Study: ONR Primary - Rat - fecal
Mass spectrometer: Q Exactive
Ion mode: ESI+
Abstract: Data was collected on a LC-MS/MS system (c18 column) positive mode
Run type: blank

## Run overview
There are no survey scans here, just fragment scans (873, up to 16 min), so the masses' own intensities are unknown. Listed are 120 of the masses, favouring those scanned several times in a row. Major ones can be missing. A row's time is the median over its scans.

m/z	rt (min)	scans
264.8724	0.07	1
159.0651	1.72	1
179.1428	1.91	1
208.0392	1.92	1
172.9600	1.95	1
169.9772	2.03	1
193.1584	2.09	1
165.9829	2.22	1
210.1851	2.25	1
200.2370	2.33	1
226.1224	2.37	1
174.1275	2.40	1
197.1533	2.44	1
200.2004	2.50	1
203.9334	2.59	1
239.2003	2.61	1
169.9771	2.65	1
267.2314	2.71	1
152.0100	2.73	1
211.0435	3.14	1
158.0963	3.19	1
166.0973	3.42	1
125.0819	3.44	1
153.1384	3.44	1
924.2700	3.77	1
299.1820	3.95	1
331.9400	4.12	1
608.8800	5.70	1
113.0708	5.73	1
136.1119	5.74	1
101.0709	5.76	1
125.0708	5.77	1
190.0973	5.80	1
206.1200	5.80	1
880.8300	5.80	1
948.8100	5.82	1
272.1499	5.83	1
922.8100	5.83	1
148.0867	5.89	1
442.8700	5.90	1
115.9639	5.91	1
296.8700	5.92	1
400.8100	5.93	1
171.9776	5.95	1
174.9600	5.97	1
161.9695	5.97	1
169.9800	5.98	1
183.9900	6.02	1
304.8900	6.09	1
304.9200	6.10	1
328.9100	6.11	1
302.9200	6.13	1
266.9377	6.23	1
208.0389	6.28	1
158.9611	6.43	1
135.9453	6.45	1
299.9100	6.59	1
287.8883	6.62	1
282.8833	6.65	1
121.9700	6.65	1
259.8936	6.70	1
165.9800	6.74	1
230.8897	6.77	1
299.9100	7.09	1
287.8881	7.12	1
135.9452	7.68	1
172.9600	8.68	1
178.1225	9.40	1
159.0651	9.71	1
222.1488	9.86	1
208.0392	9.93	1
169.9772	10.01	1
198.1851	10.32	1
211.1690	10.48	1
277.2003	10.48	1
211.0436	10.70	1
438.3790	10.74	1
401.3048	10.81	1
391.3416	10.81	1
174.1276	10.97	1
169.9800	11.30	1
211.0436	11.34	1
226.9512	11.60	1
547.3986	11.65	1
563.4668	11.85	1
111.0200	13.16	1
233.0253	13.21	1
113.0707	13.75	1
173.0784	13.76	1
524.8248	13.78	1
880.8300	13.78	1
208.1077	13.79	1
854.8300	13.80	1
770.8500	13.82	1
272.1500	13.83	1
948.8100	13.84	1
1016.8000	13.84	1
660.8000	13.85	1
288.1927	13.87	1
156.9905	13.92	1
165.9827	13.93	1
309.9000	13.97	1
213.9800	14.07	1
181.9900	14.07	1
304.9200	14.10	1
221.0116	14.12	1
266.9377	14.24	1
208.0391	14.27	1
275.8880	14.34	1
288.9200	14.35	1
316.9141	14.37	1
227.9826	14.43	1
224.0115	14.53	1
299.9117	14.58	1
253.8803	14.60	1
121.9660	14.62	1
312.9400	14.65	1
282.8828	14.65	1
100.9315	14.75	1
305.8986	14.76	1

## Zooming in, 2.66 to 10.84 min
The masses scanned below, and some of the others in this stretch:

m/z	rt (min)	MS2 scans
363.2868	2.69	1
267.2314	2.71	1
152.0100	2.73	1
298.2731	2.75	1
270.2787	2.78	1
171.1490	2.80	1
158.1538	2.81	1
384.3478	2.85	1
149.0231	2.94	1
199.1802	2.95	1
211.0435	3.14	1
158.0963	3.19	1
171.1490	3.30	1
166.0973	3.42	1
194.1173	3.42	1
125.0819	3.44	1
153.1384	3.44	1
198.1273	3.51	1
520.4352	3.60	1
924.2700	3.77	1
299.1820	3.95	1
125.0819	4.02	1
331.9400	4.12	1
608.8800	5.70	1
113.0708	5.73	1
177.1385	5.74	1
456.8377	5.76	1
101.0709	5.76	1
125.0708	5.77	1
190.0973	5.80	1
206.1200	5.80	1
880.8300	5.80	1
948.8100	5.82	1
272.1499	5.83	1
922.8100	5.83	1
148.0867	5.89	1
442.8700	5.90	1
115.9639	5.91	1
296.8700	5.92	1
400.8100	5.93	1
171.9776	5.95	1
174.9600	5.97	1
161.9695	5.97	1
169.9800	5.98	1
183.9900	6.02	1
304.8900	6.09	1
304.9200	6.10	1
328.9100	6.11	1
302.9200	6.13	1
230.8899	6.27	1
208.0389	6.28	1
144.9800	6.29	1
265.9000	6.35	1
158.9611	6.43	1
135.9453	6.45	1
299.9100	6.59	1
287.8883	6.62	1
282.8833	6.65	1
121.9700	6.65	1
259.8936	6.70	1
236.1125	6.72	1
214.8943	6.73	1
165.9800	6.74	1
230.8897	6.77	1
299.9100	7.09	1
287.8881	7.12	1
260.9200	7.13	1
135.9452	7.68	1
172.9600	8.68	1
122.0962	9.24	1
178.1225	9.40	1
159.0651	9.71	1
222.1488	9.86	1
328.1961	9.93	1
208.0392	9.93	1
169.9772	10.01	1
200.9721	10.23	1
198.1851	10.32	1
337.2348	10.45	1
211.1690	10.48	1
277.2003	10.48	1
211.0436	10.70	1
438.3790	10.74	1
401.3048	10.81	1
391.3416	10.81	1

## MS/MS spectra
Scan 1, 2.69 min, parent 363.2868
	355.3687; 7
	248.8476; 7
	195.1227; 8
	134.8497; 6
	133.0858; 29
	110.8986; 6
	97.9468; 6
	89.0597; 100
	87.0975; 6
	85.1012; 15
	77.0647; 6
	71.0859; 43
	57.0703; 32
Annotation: Best ion formula, uncertain: C21H40NaO3+. This ion alone may not settle the call.
Peak formulas, by exact mass:
  57.0703 C4H9+
  71.0859 C5H11+
  85.1012 C6H13+

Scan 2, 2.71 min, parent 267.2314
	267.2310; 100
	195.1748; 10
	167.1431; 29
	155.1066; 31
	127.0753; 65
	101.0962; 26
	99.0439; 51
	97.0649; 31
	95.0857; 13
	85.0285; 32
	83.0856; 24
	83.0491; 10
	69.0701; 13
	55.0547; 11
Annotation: Composition C17H31O2+; not identified further.
Peak formulas, by exact mass:
  55.0547 C4H7+
  69.0701 C5H9+ (C12H22O2 lost)
  83.0491 C5H7O+ (C12H24O lost)
  83.0856 C6H11+ (C11H20O2 lost)
  85.0285 C4H5O2+ (C13H26 lost)
  95.0857 C7H11+ (C10H20O2 lost)
  97.0649 C6H9O+ (C11H22O lost)
  99.0439 C5H7O2+ (C12H24 lost)
  101.0962 C6H13O+ (C11H18O lost)
  127.0753 C7H11O2+ (C10H20 lost)
  155.1066 C9H15O2+ (C8H16 lost)
  167.1431 C11H19O+ (C6H12O lost)
  195.1748 C13H23O+ (C4H8O lost)
  267.2310 precursor

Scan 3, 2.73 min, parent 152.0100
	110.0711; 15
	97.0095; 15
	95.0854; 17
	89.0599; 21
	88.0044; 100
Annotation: No confident formula. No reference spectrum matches.

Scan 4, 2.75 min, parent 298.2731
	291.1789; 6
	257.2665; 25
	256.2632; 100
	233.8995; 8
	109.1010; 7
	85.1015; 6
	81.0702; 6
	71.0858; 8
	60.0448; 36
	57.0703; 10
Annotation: Best ion formula, uncertain: C18H36NO2+.
Peak formulas, by exact mass:
  57.0703 C4H9+
  60.0448 C2H6NO+
  71.0858 C5H11+
  81.0702 C6H9+
  85.1015 C6H13+
  109.1010 C8H13+ (C10H23NO2 lost)
  256.2632 C16H34NO+ (C2H2O lost)
Candidates for C18H35NO2 [M+H]+, with the chance of each:
  N-acetylhexadecanamide, CCCCCCCCCCCCCCCC(=O)NC(C)=O (0.17)
  something else (0.83)

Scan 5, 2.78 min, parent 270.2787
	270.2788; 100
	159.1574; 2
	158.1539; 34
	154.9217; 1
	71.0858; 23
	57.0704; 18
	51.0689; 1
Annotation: Ion C17H36NO+, likely [M+H]+ of C17H35NO; structure open.
Peak formulas, by exact mass:
  57.0704 C4H9+
  71.0858 C5H11+ (C12H25NO lost)
  158.1539 C9H20NO+ (C8H16 lost)
  270.2788 precursor
Candidates for C17H35NO [M+H]+, with the chance of each:
  N,N-bis(2-ethylhexyl)formamide, CCCCC(CC)CN(C=O)CC(CC)CCCC (0.15)
  N,N-dioctylformamide, CCCCCCCCN(C=O)CCCCCCCC (0.06)
  N-octylnonanamide, CCCCCCCCNC(=O)CCCCCCCC (0.04)
  something else (0.75)

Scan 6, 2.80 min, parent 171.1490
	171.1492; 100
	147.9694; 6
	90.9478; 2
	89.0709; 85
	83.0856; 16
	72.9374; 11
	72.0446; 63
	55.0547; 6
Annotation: Ion C9H19N2O+, likely [M+H]+ of C9H18N2O; structure open.
Peak formulas, by exact mass:
  55.0547 C4H7+ (C5H12N2O lost)
  72.0446 C3H6NO+ (C6H13N lost)
  83.0856 C6H11+ (C3H8N2O lost)
  89.0709 C3H9N2O+ (C6H10 lost)
  171.1492 precursor
Candidates for C9H18N2O [M+H]+, with the chance of each:
  3-Cyclohexyl-1,1-dimethylurea, CN(C)C(=O)NC1CCCCC1 (0.29)
  something else (0.71)

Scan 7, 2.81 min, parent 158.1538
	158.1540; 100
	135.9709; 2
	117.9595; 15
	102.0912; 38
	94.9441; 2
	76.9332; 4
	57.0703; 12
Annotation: Ion C9H20NO+, likely [M+H]+ of C9H19NO; structure open.
Peak formulas, by exact mass:
  57.0703 C4H9+ (C5H11NO lost)
  102.0912 C5H12NO+ (C4H8 lost)
  158.1540 precursor

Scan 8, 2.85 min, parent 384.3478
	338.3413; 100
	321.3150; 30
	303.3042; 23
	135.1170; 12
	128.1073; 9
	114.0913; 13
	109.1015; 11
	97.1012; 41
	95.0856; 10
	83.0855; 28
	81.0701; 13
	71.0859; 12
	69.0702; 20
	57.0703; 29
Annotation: Ion C23H46NO3+, likely [M+H]+ of C23H45NO3; structure open.
Peak formulas, by exact mass:
  57.0703 C4H9+
  69.0702 C5H9+
  71.0859 C5H11+
  81.0701 C6H9+
  83.0855 C6H11+
  95.0856 C7H11+
  97.1012 C7H13+
  109.1015 C8H13+
  114.0913 C6H12NO+
  128.1073 C7H14NO+
  135.1170 C10H15+
  303.3042 C22H39+
  321.3150 C22H41O+ (CH5NO2 lost)
  338.3413 C22H44NO+ (CH2O2 lost)
Candidates for C23H45NO3 [M+H]+, with the chance of each:
  23-amino-23-oxotricosanoic acid, NC(=O)CCCCCCCCCCCCCCCCCCCCCC(=O)O (0.14)
  something else (0.86)

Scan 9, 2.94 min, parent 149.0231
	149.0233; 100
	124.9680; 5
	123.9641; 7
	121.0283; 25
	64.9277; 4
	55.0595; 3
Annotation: Composition C8H5O3+; not identified further.
Peak formulas, by exact mass:
  121.0283 C7H5O2+ (CO lost)
  149.0233 precursor

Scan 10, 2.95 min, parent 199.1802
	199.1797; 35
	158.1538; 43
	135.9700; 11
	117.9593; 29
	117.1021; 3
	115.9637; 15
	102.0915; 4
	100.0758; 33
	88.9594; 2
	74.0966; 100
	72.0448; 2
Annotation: Composition C11H23N2O+; not identified further. Likely class: Organic carbonic acids and derivatives.
Peak formulas, by exact mass:
  74.0966 C4H12N+ (C7H11NO lost)
  100.0758 C5H10NO+ (C6H13N lost)
  158.1538 C9H20NO+ (C2H3N lost)
  199.1797 precursor

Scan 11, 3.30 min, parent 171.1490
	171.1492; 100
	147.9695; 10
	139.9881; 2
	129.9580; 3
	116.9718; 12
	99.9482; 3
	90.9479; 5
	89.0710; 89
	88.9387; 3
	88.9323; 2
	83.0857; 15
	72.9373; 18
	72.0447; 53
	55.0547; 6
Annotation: Ion C9H19N2O+, likely [M+H]+ of C9H18N2O; structure open.
Peak formulas, by exact mass:
  55.0547 C4H7+ (C5H12N2O lost)
  72.0447 C3H6NO+ (C6H13N lost)
  83.0857 C6H11+ (C3H8N2O lost)
  89.0710 C3H9N2O+ (C6H10 lost)
  171.1492 precursor
Candidates for C9H18N2O [M+H]+, with the chance of each:
  3-Cyclohexyl-1,1-dimethylurea, CN(C)C(=O)NC1CCCCC1 (0.29)
  something else (0.71)

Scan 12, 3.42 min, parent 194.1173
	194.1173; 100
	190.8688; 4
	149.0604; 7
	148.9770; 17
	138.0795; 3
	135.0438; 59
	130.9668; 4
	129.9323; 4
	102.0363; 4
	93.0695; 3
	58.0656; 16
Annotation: Ion C11H16NO2+, likely [M+H]+ of C11H15NO2; structure open.
Peak formulas, by exact mass:
  58.0656 C3H8N+ (C8H8O2 lost)
  93.0695 C7H9+ (C4H7NO2 lost)
  135.0438 C8H7O2+ (C3H9N lost)
  149.0604 C9H9O2+ (C2H7N lost)
  194.1173 precursor
Candidates for C11H15NO2 [M+H]+, with the chance of each:
  1,3-Benzodioxolylbutanamine, CCC(N)Cc1ccc2c(c1)OCO2 (0.10)
  CNC(C)Cc1cccc(C(=O)O)c1 (in silico) (0.04)
  something else (0.86)

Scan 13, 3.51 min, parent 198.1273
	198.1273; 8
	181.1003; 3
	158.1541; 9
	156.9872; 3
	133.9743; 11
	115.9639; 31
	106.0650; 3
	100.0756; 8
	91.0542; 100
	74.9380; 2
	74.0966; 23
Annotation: Composition C14H16N+; not identified further.
Peak formulas, by exact mass:
  91.0542 C7H7+ (C7H9N lost)
  198.1273 precursor

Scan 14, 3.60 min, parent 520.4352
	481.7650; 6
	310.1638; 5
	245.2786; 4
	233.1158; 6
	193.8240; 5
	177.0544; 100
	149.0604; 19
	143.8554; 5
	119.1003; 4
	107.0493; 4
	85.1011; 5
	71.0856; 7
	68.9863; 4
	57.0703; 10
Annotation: Ion C32H58NO4+, likely [M+NH4]+ of C32H54O4; structure open.
Peak formulas, by exact mass:
  57.0703 C4H9+
  71.0856 C5H11+
  85.1011 C6H13+
  107.0493 C7H7O+
  149.0604 C9H9O2+
  177.0544 C10H9O3+

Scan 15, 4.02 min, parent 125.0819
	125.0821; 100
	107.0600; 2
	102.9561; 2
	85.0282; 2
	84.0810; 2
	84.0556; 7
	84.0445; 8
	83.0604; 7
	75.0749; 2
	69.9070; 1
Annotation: Best ion formula, uncertain: C5H9N4+.

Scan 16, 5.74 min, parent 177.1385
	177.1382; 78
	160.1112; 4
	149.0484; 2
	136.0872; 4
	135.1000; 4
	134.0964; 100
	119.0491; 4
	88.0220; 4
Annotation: Ion C11H17N2+, likely [M+H]+ of C11H16N2; structure open.
Peak formulas, by exact mass:
  134.0964 C9H12N+ (C2H5N lost)
  177.1382 precursor
Candidates for C11H16N2 [M+H]+, with the chance of each:
  1-(3-Methylphenyl)piperazine, Cc1cccc(N2CCNCC2)c1 (0.10)
  1-(4-methylphenyl)piperazine, Cc1ccc(N2CCNCC2)cc1 (0.05)
  Ortho-Methylphenylpiperazine, Cc1ccccc1N1CCNCC1 (0.03)
  1-methyl-3-phenylpiperazine, CN1CCNC(c2ccccc2)C1 (0.03)
  something else (0.79)

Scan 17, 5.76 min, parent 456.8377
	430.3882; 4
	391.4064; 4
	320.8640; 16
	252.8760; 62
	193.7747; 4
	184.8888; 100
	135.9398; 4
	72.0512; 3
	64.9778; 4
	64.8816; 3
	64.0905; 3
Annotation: Likely inorganic or metal-containing ion.

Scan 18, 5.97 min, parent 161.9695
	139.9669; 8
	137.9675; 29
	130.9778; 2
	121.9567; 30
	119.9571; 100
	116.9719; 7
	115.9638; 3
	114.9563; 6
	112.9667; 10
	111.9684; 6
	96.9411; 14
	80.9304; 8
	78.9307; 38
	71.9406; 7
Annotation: Likely inorganic or metal-containing ion.

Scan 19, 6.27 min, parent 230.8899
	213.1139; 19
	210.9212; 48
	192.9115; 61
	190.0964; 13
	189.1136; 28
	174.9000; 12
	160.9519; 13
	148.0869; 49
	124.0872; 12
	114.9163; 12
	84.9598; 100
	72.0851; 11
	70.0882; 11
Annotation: Likely inorganic or metal-containing ion. This scan alone may not settle the call.

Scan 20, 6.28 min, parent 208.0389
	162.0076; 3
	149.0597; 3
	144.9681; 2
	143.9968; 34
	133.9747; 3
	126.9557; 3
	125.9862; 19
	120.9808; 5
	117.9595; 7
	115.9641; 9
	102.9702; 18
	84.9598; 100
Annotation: Probably not a sample metabolite as such: calcium adduct ion, CaC7H10N3O2+.

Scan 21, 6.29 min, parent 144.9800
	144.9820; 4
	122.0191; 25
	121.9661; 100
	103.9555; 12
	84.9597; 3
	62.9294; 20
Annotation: Likely inorganic or metal-containing ion.

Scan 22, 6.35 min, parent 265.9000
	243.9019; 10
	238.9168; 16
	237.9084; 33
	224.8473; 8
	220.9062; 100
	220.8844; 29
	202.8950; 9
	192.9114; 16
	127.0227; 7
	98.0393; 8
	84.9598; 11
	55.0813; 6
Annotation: Likely inorganic or metal-containing ion.

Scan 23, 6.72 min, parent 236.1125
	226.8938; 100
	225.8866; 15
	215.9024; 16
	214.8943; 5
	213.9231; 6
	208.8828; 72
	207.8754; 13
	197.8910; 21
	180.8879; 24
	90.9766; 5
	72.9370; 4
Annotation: Likely inorganic or metal-containing ion.

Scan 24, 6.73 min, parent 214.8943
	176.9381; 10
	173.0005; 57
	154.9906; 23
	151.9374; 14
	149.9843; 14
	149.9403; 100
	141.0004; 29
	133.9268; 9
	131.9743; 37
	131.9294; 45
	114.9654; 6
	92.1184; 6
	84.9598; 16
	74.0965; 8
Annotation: Likely inorganic or metal-containing ion.

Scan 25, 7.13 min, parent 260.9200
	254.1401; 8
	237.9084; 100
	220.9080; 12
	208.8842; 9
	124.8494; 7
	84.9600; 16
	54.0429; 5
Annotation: Likely inorganic or metal-containing ion.

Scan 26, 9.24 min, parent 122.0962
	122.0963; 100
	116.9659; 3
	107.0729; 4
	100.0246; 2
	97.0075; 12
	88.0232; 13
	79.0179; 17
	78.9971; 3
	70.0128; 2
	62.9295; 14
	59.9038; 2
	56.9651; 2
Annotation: Ion C8H12N+, likely [M+H]+ of C8H11N; structure open.

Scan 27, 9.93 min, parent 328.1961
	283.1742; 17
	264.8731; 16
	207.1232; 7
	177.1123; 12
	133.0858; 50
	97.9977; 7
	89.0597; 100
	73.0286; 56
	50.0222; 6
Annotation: [M+NH4]+ of C13H26O8; a weak lead is O=COCCOCCOCCOCCOCCOCCO or something close to it.
Peak formulas, by exact mass:
  73.0286 C3H5O2+
  89.0597 C4H9O2+
  133.0858 C6H13O3+ (C7H17NO5 lost)
  177.1123 C8H17O4+ (C5H13NO4 lost)
  207.1232 C9H19O5+ (C4H11NO3 lost)
  283.1742 C12H27O7+ (CH3NO lost)
Candidates for C13H26O8 [M+NH4]+, with the chance of each:
  O=COCCOCCOCCOCCOCCOCCO (0.43)
  something else (0.57)

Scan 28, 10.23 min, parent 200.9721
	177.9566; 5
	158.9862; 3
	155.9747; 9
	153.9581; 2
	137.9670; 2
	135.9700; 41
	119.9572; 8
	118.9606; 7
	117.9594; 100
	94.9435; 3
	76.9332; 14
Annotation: Likely inorganic or metal-containing ion.

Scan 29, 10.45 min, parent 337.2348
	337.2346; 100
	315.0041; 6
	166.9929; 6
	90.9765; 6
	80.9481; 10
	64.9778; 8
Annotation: Best ion formula, uncertain: C18H34NaO4+. This ion alone may not settle the call.

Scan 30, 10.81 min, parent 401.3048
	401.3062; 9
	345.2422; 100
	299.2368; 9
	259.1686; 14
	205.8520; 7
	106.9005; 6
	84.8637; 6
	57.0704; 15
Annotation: Ion C26H41O3+, likely [M+H]+ of C26H40O3; structure open.
Peak formulas, by exact mass:
  57.0704 C4H9+
  259.1686 C17H23O2+ (C9H18O lost)
  299.2368 C21H31O+ (C5H10O2 lost)
  345.2422 C22H33O3+ (C4H8 lost)
  401.3062 precursor
Candidates for C26H40O3 [M+H]+, with the chance of each:
  CC(C)(C)Cc1cc(C(=O)C(C)(C)C)c(C(=O)C(C)(C)C)c(C(=O)C(C)(C)C)c1 (0.13)
  something else (0.87)

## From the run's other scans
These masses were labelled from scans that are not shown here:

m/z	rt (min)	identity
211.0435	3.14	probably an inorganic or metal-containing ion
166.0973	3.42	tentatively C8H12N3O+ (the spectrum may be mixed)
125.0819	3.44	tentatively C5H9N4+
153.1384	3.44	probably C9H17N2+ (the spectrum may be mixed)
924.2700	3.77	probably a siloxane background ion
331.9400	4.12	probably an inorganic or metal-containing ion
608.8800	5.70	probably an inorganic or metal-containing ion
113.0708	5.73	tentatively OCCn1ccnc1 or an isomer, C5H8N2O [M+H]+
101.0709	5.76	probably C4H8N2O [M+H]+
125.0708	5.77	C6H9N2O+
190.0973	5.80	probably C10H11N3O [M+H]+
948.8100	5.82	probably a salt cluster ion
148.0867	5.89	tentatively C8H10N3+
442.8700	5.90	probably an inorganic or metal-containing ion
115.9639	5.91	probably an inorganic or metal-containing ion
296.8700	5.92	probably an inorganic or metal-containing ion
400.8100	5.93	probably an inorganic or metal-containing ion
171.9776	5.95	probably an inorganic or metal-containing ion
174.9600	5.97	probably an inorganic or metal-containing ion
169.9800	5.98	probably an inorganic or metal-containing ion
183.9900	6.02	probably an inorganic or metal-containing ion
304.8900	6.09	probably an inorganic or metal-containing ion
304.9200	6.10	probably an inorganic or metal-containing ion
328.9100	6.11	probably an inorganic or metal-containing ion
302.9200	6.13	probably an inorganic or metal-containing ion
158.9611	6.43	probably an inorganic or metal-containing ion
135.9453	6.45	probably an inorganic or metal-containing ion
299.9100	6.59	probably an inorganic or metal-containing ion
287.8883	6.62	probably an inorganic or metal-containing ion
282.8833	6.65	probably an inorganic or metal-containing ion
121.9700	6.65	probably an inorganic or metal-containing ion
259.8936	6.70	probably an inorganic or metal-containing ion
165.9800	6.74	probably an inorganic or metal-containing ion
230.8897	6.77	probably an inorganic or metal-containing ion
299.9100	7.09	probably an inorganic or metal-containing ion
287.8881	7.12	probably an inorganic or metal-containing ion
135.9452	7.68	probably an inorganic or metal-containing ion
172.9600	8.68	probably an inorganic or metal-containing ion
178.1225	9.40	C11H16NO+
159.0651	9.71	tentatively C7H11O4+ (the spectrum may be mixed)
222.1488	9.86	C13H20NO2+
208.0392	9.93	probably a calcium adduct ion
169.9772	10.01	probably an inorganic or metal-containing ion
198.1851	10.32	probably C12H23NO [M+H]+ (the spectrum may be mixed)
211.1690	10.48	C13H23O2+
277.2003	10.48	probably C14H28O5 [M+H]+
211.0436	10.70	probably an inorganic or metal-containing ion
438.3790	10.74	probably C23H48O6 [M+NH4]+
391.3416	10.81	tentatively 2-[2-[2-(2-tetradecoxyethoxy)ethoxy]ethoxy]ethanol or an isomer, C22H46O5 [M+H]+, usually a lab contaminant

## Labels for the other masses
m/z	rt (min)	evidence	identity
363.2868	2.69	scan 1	tentatively C21H40NaO3+
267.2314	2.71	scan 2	C17H31O2+
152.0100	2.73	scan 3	unlabelled
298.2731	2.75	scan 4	tentatively C18H36NO2+
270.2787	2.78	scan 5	probably C17H35NO [M+H]+
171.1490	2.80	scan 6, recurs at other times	probably C9H18N2O [M+H]+ (perhaps background, or a peak's tail)
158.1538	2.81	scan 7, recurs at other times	probably C9H19NO [M+H]+ (perhaps background, or a peak's tail)
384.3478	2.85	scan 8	probably C23H45NO3 [M+H]+
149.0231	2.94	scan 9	C8H5O3+
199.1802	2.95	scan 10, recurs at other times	C11H23N2O+ (perhaps background, or a peak's tail)
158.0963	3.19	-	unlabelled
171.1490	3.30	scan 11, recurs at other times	probably C9H18N2O [M+H]+ (perhaps background, or a peak's tail)
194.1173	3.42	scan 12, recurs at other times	probably C11H15NO2 [M+H]+ (perhaps background, or a peak's tail)
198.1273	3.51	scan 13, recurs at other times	C14H16N+ (perhaps background, or a peak's tail)
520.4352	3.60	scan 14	probably C32H54O4 [M+NH4]+
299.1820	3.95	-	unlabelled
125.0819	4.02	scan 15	tentatively C5H9N4+
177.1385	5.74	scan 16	probably C11H16N2 [M+H]+
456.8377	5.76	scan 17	probably an inorganic or metal-containing ion
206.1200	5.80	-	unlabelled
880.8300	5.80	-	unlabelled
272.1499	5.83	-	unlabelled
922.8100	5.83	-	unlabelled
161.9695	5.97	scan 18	probably an inorganic or metal-containing ion
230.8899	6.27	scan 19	probably an inorganic or metal-containing ion
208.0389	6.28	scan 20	probably a calcium adduct ion
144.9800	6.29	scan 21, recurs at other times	probably an inorganic or metal-containing ion (perhaps background, or a peak's tail)
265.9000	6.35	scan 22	probably an inorganic or metal-containing ion
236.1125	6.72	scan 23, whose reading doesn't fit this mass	unlabelled
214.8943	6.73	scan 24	probably an inorganic or metal-containing ion
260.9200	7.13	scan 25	probably an inorganic or metal-containing ion
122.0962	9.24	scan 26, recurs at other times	probably C8H11N [M+H]+ (perhaps background, or a peak's tail)
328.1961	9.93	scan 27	tentatively O=COCCOCCOCCOCCOCCOCCO or an isomer, C13H26O8 [M+NH4]+, usually a lab contaminant
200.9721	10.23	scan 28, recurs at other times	probably an inorganic or metal-containing ion (perhaps background, or a peak's tail)
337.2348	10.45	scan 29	tentatively C18H34NaO4+
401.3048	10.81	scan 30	probably C26H40O3 [M+H]+